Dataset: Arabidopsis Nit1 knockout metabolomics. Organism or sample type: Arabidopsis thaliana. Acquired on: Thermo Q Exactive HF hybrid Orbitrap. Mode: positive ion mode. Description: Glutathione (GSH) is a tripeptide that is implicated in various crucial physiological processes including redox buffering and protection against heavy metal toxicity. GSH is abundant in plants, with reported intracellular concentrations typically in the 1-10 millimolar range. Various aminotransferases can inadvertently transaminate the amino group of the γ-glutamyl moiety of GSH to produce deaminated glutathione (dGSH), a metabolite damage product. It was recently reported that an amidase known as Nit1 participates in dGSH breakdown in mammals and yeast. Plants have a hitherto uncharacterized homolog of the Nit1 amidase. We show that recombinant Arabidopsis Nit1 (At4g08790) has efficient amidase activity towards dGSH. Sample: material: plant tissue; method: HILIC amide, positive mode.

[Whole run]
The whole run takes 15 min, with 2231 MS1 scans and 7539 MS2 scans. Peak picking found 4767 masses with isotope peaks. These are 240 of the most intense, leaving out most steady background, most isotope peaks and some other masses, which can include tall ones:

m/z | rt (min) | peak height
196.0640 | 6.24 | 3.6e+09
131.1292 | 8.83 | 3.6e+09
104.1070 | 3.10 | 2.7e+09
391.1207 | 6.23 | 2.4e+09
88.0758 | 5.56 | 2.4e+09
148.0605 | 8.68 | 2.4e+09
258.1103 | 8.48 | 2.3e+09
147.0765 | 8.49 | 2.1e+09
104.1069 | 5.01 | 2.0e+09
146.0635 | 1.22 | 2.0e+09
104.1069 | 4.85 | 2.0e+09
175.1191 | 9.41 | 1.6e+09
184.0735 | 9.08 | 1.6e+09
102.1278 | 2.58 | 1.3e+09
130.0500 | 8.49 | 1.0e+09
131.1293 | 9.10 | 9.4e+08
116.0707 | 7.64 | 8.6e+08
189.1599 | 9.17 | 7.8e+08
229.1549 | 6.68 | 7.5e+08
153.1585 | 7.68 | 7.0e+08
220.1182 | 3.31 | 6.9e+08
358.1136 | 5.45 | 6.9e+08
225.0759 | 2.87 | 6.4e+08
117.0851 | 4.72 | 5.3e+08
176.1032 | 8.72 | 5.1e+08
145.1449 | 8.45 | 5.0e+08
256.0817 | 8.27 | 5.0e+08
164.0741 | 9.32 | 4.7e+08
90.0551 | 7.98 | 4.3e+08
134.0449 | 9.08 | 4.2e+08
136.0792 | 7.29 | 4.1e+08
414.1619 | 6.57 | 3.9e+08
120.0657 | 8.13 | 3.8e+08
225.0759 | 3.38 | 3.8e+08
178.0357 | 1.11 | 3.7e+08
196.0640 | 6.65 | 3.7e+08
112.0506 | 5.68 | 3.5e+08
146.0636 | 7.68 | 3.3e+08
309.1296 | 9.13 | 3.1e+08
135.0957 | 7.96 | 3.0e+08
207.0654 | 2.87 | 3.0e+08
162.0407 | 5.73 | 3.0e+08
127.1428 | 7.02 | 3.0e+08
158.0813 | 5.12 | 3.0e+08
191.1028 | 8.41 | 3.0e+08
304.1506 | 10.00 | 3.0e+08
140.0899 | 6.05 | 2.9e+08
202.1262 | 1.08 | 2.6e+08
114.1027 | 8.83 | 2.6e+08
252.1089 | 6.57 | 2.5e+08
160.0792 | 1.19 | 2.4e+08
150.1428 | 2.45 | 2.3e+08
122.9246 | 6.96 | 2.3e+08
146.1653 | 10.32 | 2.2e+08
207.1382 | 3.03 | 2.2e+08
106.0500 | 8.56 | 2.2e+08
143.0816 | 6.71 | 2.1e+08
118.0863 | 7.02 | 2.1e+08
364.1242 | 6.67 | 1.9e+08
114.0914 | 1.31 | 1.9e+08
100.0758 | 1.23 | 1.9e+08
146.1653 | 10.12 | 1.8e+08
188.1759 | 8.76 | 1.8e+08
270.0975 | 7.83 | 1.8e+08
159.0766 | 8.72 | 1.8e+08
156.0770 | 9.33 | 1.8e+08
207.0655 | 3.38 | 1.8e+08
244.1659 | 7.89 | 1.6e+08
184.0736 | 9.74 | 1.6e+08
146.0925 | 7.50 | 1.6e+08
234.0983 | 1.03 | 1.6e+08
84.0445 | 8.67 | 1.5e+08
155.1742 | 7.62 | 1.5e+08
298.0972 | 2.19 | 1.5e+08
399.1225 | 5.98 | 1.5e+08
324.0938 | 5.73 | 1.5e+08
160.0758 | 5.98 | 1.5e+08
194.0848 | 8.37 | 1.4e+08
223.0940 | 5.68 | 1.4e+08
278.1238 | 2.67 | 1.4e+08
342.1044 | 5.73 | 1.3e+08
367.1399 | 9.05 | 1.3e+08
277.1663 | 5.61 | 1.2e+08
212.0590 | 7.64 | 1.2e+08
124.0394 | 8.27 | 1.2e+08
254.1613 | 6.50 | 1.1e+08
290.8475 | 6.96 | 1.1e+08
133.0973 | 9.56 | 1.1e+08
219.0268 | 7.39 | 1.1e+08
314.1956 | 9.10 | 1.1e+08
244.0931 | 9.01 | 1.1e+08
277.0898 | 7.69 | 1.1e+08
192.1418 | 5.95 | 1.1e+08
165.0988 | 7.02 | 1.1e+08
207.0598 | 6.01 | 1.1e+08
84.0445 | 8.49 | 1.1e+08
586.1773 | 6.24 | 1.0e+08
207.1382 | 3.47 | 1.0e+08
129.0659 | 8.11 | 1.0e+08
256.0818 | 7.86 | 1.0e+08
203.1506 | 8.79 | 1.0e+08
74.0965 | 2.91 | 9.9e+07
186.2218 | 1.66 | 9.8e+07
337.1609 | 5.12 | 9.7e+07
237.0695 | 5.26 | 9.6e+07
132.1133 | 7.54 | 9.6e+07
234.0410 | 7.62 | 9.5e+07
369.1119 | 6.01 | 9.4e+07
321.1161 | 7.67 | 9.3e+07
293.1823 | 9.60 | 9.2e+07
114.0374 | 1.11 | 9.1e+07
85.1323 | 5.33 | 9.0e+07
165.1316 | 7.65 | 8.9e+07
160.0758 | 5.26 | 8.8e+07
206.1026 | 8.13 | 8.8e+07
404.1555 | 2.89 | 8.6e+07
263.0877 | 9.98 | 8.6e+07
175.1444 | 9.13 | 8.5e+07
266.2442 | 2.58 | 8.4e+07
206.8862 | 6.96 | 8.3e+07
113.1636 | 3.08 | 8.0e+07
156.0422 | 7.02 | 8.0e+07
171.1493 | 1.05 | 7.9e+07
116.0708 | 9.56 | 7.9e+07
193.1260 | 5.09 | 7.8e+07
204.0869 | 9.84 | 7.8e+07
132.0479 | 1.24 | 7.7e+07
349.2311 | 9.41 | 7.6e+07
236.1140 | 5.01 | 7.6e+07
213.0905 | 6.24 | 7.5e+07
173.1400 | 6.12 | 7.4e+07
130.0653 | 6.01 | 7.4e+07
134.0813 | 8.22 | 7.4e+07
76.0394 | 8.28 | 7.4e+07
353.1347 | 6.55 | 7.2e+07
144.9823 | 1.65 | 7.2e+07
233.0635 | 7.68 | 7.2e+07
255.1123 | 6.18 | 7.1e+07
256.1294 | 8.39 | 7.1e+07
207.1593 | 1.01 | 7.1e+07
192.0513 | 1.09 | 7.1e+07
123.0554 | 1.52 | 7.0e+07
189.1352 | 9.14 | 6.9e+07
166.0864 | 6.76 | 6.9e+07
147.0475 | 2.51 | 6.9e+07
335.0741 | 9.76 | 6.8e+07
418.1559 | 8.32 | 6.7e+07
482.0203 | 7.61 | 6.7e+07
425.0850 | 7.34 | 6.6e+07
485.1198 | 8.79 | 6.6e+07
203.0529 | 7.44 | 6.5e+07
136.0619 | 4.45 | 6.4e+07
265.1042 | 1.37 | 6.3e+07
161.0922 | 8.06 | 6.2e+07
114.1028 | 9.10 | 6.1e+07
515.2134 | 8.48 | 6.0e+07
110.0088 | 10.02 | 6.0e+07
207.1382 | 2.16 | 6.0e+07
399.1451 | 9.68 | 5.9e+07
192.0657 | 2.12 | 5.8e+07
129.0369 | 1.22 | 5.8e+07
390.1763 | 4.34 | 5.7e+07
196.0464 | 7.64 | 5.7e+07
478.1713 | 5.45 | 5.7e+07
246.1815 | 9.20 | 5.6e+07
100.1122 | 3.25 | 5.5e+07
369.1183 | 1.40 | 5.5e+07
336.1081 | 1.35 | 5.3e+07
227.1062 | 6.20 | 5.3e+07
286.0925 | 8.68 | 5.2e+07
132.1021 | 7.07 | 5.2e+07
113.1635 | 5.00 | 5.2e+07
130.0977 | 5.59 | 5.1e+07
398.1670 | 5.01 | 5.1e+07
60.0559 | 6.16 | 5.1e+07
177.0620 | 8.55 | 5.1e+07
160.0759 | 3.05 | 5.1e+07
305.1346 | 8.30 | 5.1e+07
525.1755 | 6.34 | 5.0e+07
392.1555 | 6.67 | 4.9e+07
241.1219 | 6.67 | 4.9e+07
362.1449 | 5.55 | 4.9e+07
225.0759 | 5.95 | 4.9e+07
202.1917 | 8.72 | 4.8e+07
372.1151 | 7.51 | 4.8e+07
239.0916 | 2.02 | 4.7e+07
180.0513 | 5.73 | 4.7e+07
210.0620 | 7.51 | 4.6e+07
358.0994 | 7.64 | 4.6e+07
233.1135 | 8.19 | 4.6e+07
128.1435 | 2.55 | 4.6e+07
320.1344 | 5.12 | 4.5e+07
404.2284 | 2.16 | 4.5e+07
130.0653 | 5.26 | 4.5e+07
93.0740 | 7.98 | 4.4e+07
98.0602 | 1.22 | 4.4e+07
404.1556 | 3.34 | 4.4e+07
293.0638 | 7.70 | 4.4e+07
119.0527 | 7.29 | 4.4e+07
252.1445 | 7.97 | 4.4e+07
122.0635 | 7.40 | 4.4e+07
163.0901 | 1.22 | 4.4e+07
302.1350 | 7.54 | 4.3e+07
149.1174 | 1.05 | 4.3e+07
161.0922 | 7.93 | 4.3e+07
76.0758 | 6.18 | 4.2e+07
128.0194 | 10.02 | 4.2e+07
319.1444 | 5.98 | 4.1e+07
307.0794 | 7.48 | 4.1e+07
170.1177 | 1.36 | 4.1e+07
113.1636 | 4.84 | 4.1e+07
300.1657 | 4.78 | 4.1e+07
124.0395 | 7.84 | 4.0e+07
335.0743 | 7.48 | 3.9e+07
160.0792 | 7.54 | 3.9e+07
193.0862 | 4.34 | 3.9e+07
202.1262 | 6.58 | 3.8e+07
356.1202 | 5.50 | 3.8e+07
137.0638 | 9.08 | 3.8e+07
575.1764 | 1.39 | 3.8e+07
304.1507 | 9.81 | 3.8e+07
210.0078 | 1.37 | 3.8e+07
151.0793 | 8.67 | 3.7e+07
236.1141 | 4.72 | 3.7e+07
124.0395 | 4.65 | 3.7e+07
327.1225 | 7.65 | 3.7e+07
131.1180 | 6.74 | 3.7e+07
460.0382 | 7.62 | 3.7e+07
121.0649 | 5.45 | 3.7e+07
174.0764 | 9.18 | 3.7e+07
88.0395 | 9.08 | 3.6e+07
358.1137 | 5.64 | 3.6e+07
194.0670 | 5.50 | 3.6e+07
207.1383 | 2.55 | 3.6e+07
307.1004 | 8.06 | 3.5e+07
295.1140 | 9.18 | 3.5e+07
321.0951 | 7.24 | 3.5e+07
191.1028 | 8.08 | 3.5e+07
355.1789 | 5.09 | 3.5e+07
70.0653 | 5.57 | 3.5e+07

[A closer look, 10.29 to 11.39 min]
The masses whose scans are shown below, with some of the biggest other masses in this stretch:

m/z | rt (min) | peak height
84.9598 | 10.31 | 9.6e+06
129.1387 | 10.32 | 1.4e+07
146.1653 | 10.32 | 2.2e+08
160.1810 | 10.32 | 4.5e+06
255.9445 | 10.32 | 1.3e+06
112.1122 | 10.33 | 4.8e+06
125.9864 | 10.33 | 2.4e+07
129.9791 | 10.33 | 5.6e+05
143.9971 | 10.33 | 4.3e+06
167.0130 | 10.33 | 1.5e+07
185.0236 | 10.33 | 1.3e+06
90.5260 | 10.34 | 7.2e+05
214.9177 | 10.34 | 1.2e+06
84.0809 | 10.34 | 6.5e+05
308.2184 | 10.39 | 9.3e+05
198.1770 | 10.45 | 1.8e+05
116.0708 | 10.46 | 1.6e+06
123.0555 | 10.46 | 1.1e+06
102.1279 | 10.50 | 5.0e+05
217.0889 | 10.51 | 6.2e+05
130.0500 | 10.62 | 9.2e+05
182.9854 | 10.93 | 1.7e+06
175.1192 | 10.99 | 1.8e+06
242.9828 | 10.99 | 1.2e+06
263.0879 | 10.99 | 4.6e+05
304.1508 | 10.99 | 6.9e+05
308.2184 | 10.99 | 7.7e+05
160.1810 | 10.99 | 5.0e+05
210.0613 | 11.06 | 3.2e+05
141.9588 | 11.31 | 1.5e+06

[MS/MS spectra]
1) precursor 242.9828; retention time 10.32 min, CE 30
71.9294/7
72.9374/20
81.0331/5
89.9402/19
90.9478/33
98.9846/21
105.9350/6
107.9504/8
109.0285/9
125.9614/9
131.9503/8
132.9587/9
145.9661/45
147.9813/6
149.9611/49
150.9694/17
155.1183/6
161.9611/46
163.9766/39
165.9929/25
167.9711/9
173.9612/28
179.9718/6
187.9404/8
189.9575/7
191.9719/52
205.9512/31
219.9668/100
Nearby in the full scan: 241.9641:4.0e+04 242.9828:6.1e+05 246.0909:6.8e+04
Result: Likely inorganic or metal-containing ion. Confidence 0.80.

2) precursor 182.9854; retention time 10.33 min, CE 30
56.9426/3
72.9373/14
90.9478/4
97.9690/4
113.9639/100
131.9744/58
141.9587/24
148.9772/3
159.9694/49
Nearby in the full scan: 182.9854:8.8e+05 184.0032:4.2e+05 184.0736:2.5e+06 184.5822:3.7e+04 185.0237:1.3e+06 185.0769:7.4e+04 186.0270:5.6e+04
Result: Likely inorganic or metal-containing ion. Confidence 0.80.

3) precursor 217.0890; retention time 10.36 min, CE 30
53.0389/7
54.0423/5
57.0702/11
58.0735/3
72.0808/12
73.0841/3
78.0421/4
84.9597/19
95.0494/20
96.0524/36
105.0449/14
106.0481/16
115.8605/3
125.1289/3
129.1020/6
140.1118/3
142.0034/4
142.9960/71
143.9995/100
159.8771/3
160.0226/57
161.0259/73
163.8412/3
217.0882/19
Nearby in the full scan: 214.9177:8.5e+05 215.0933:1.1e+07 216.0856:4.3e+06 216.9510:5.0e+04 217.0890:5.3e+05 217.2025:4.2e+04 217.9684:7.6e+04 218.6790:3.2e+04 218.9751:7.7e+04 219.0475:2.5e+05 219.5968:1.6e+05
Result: Reads as magnesium adduct ion (MgC4H16N3O4Na+). Confidence 0.55.

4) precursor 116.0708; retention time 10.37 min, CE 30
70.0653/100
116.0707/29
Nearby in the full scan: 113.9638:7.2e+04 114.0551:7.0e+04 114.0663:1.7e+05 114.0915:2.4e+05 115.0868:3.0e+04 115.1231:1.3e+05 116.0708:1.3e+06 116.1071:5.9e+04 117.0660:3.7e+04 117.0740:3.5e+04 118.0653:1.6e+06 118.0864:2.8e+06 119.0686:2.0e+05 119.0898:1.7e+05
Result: C5H10NO2+; most likely C5H9NO2 as [M+H]+. No structure assigned. Confidence 0.78. Class: Carboxylic acids and derivatives.
Candidates for C5H9NO2 [M+H]+, with the chance of each: Proline, O=C(O)C1CCCN1 36%; none of these 64%
Assigned peaks: m/z 116.0707 C5H10NO2+ precursor; m/z 70.0653 C4H8N+

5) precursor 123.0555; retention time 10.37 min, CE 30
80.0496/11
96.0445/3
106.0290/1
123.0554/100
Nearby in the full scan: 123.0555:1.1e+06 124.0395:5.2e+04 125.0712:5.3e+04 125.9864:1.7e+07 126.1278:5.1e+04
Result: [M+H]+ of C6H6N2O, probably Nicotinamide, NC(=O)c1cccnc1. Confidence 0.75. Class: Pyridines and derivatives.
Candidates for C6H6N2O [M+H]+, with the chance of each: Nicotinamide, NC(=O)c1cccnc1 75%; none of these 25%
Assigned peaks: m/z 123.0554 C6H7N2O+ precursor; m/z 106.0290 C6H4NO+; m/z 96.0445 C5H6NO+; m/z 80.0496 C5H6N+

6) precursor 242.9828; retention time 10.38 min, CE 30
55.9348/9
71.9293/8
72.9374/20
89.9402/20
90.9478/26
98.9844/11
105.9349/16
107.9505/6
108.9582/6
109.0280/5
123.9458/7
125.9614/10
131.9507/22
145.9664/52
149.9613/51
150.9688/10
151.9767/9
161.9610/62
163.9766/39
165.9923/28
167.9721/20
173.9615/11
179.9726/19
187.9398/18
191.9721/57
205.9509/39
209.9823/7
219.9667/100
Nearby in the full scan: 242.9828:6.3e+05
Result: Likely inorganic or metal-containing ion. Confidence 0.80.

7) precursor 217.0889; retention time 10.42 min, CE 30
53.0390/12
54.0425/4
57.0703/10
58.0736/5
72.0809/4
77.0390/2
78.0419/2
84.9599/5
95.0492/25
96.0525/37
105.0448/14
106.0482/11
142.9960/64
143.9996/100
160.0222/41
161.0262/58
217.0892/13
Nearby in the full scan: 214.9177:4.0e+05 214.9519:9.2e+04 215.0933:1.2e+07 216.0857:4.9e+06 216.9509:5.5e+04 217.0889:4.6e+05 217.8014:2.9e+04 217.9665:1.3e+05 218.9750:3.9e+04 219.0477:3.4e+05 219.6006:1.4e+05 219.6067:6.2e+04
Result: Reads as magnesium adduct ion (MgC4H16N3O4Na+). Confidence 0.55.

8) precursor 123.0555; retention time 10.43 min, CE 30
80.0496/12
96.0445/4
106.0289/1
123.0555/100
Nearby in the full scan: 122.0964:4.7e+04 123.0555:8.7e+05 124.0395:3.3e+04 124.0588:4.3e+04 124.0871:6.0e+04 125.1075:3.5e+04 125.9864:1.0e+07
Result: [M+H]+ of C6H6N2O, probably Nicotinamide, NC(=O)c1cccnc1. Confidence 0.75. Class: Pyridines and derivatives.
Candidates for C6H6N2O [M+H]+, with the chance of each: Nicotinamide, NC(=O)c1cccnc1 75%; none of these 25%
Assigned peaks: m/z 123.0555 C6H7N2O+ precursor; m/z 106.0289 C6H4NO+; m/z 96.0445 C5H6NO+; m/z 80.0496 C5H6N+

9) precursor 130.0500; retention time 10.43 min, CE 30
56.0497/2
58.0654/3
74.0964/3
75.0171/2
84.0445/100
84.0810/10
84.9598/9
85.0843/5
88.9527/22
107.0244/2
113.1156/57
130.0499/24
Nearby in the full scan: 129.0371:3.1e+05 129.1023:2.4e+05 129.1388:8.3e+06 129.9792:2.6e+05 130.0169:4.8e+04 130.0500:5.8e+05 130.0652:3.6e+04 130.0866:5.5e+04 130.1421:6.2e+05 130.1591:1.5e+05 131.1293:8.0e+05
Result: C5H8NO3+; most likely C5H7NO3 as [M+H]+. No structure assigned. Confidence 0.75. Class: Carboxylic acids and derivatives. The spectrum may be mixed.
Candidates, with the chance of each: Pyroglutamic acid, O=C1CCC(C(=O)O)N1 as [M+H]+ 48%; glutamic acid, NC(CCC(=O)O)C(=O)O as [M+H-H2O]+ 10%; 4-hydroxy-2,3-dihydro-1H-pyrrole-2-carboxylic acid, O=C(O)C1CC(O)=CN1 as [M+H]+ 6%; none of these 36%
Assigned peaks: m/z 130.0499 C5H8NO3+ precursor; m/z 84.0445 C4H6NO+

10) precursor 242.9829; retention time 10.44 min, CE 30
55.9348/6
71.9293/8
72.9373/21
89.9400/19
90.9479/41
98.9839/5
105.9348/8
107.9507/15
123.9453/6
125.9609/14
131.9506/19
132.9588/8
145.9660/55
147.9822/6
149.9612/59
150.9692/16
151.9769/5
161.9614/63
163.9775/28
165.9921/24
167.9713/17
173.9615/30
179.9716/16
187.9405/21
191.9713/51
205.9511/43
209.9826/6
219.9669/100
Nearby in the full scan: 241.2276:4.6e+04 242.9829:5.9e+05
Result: Likely inorganic or metal-containing ion. Confidence 0.80.

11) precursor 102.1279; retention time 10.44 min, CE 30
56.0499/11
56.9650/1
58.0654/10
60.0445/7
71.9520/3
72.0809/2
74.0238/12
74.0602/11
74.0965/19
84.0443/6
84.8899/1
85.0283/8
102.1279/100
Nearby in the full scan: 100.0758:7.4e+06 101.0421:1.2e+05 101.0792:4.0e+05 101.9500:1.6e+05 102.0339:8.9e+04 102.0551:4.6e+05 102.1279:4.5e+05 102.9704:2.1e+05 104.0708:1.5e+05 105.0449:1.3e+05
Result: C6H16N+; most likely C6H15N as [M+H]+. No structure assigned. The spectrum may be mixed.

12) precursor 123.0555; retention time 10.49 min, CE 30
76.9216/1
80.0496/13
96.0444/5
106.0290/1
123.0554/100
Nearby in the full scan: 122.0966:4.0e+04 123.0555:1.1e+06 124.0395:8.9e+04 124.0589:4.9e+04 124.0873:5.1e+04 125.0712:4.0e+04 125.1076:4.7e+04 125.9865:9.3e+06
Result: [M+H]+ of C6H6N2O, probably Nicotinamide, NC(=O)c1cccnc1. Confidence 0.75. Class: Pyridines and derivatives.
Candidates for C6H6N2O [M+H]+, with the chance of each: Nicotinamide, NC(=O)c1cccnc1 75%; none of these 25%
Assigned peaks: m/z 123.0554 C6H7N2O+ precursor; m/z 106.0290 C6H4NO+; m/z 96.0444 C5H6NO+; m/z 80.0496 C5H6N+

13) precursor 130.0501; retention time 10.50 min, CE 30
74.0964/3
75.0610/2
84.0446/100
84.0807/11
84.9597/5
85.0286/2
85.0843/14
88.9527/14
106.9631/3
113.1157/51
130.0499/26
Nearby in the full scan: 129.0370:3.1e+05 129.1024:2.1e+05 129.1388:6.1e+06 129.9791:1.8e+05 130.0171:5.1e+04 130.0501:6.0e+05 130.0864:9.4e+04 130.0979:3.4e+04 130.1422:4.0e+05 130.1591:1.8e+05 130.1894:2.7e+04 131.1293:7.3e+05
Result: C5H8NO3+; most likely C5H7NO3 as [M+H]+. No structure assigned. Confidence 0.75. Class: Carboxylic acids and derivatives. The spectrum may be mixed.
Candidates, with the chance of each: Pyroglutamic acid, O=C1CCC(C(=O)O)N1 as [M+H]+ 47%; glutamic acid, NC(CCC(=O)O)C(=O)O as [M+H-H2O]+ 10%; 4-hydroxy-2,3-dihydro-1H-pyrrole-2-carboxylic acid, O=C(O)C1CC(O)=CN1 as [M+H]+ 6%; none of these 37%
Assigned peaks: m/z 130.0499 C5H8NO3+ precursor; m/z 84.0446 C4H6NO+

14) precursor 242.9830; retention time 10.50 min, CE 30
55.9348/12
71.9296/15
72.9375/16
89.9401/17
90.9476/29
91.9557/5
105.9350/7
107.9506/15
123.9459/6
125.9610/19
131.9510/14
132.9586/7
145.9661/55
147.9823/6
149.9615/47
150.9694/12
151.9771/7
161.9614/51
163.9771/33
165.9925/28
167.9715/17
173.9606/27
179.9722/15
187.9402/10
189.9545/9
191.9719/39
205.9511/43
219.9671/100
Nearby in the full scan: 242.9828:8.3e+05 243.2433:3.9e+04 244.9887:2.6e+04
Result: Likely inorganic or metal-containing ion. Confidence 0.80.

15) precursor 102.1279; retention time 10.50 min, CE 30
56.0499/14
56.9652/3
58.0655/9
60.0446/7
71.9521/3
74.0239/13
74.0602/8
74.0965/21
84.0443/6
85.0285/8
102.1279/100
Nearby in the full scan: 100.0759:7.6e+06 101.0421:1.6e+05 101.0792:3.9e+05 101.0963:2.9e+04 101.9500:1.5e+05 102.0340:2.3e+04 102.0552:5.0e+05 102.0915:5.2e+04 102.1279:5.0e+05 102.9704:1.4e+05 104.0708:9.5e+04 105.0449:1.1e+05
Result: C6H16N+; most likely C6H15N as [M+H]+. No structure assigned. The spectrum may be mixed.

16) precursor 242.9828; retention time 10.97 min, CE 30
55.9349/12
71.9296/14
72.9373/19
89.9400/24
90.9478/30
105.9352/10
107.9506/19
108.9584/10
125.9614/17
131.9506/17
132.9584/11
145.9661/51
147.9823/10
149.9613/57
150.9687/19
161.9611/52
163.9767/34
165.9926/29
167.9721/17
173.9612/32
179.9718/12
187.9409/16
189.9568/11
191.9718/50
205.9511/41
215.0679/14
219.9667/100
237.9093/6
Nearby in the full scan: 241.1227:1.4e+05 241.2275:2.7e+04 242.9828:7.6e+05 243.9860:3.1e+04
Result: Likely inorganic or metal-containing ion. Confidence 0.80.

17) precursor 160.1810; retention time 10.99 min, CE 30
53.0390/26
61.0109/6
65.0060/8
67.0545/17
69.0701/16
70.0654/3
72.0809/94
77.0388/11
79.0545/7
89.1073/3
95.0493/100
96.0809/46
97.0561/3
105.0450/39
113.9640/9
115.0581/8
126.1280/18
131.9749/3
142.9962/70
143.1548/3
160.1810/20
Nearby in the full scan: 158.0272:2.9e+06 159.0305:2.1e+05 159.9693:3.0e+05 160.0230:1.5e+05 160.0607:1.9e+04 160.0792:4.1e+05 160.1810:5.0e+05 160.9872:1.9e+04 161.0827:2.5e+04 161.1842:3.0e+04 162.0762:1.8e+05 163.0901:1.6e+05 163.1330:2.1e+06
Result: Ion formula C8H22N3+; adduct and structure open. Much of the strong signal is not assigned to this ion. The spectrum may be mixed.

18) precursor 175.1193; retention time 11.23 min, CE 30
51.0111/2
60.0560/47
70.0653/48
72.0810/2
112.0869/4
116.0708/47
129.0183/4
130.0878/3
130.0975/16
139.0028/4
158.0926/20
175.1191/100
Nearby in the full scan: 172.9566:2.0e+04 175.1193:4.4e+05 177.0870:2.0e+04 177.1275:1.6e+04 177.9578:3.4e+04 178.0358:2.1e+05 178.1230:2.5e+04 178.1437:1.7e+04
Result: [M+H]+, C6H14N4O2, NC(N)=NCCCC(N)C(=O)O, Arginine [level 2]. (Organic acids and derivatives / Carboxylic acids and derivatives).
Assigned peaks: m/z 175.1191 C6H15N4O2+ precursor; m/z 158.0926 C6H12N3O2+; m/z 130.0975 C5H12N3O+; m/z 116.0708 C5H10NO2+; m/z 112.0869 C5H10N3+; m/z 72.0810 C4H10N+; m/z 70.0653 C4H8N+

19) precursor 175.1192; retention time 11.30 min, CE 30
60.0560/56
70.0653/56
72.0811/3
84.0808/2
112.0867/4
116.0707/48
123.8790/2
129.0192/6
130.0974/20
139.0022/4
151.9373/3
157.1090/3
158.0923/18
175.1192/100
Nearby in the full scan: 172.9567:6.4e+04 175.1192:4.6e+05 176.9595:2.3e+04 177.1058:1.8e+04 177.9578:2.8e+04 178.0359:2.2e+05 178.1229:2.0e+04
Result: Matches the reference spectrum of Arginine. Formula C6H14N4O2, ion [M+H]+, structure NC(N)=NCCCC(N)C(=O)O. Stereochemistry is not determined. Class: Organic acids and derivatives > Carboxylic acids and derivatives.
Assigned peaks: m/z 175.1192 C6H15N4O2+ precursor; m/z 158.0923 C6H12N3O2+; m/z 157.1090 C6H13N4O+; m/z 130.0974 C5H12N3O+; m/z 116.0707 C5H10NO2+; m/z 112.0867 C5H10N3+; m/z 72.0811 C4H10N+; m/z 70.0653 C4H8N+

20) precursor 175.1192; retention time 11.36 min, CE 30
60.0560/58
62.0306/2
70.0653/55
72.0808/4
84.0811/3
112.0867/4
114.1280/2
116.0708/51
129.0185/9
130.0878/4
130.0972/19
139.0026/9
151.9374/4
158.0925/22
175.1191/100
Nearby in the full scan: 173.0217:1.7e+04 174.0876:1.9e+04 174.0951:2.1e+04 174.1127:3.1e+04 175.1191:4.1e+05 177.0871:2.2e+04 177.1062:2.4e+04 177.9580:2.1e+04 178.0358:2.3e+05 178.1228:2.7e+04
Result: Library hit: Arginine; C6H14N4O2; [M+H]+; O=C(O)C(N)CCCN=C(N)N. Regioisomers cannot be ruled out by MS2. Belongs to Organic acids and derivatives / Carboxylic acids and derivatives.
Assigned peaks: m/z 175.1191 C6H15N4O2+ precursor; m/z 158.0925 C6H12N3O2+; m/z 130.0972 C5H12N3O+; m/z 116.0708 C5H10NO2+; m/z 112.0867 C5H10N3+; m/z 72.0808 C4H10N+; m/z 70.0653 C4H8N+

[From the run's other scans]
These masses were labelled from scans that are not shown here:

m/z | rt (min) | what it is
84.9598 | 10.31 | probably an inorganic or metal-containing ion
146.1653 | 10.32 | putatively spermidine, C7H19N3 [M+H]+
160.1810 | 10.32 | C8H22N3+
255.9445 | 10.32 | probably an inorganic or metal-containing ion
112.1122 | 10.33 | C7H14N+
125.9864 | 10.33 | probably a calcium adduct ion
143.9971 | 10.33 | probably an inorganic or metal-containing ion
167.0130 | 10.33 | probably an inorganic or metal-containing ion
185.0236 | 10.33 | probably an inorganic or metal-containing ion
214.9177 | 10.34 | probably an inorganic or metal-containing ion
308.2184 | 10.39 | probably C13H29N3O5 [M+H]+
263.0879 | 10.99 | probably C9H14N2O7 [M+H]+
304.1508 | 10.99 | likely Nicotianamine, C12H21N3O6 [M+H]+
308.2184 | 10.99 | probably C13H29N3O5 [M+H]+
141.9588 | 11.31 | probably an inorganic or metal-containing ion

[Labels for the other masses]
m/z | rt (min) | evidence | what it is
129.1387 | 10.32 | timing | probably [M+H-NH3]+ of the molecule that gives 146.1653 (putatively spermidine)
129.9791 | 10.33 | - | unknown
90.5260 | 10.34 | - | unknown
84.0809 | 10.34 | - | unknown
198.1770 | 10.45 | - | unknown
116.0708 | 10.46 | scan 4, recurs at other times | probably C5H9NO2 [M+H]+ (perhaps background, or a peak's tail)
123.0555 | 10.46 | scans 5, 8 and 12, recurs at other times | likely Nicotinamide, C6H6N2O [M+H]+ (perhaps background, or a peak's tail)
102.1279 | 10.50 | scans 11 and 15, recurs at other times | probably C6H15N [M+H]+ (the spectrum may be mixed) (perhaps background, or a peak's tail)
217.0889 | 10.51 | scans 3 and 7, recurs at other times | probably a magnesium adduct ion (perhaps background, or a peak's tail)
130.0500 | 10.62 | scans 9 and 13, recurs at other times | probably C5H7NO3 [M+H]+ (the spectrum may be mixed) (perhaps background, or a peak's tail)
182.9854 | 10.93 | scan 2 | probably an inorganic or metal-containing ion
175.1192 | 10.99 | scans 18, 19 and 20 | putatively Arginine, C6H14N4O2 [M+H]+
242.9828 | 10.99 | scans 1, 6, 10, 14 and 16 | probably an inorganic or metal-containing ion
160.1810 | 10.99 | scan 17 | probably C8H22N3+ (the spectrum may be mixed)
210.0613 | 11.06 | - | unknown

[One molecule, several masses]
- At 10.32 min, 2 masses probably come from one molecule, putatively spermidine (C7H19N3): 146.1653 [M+H]+ and 129.1387 [M+H-NH3]+.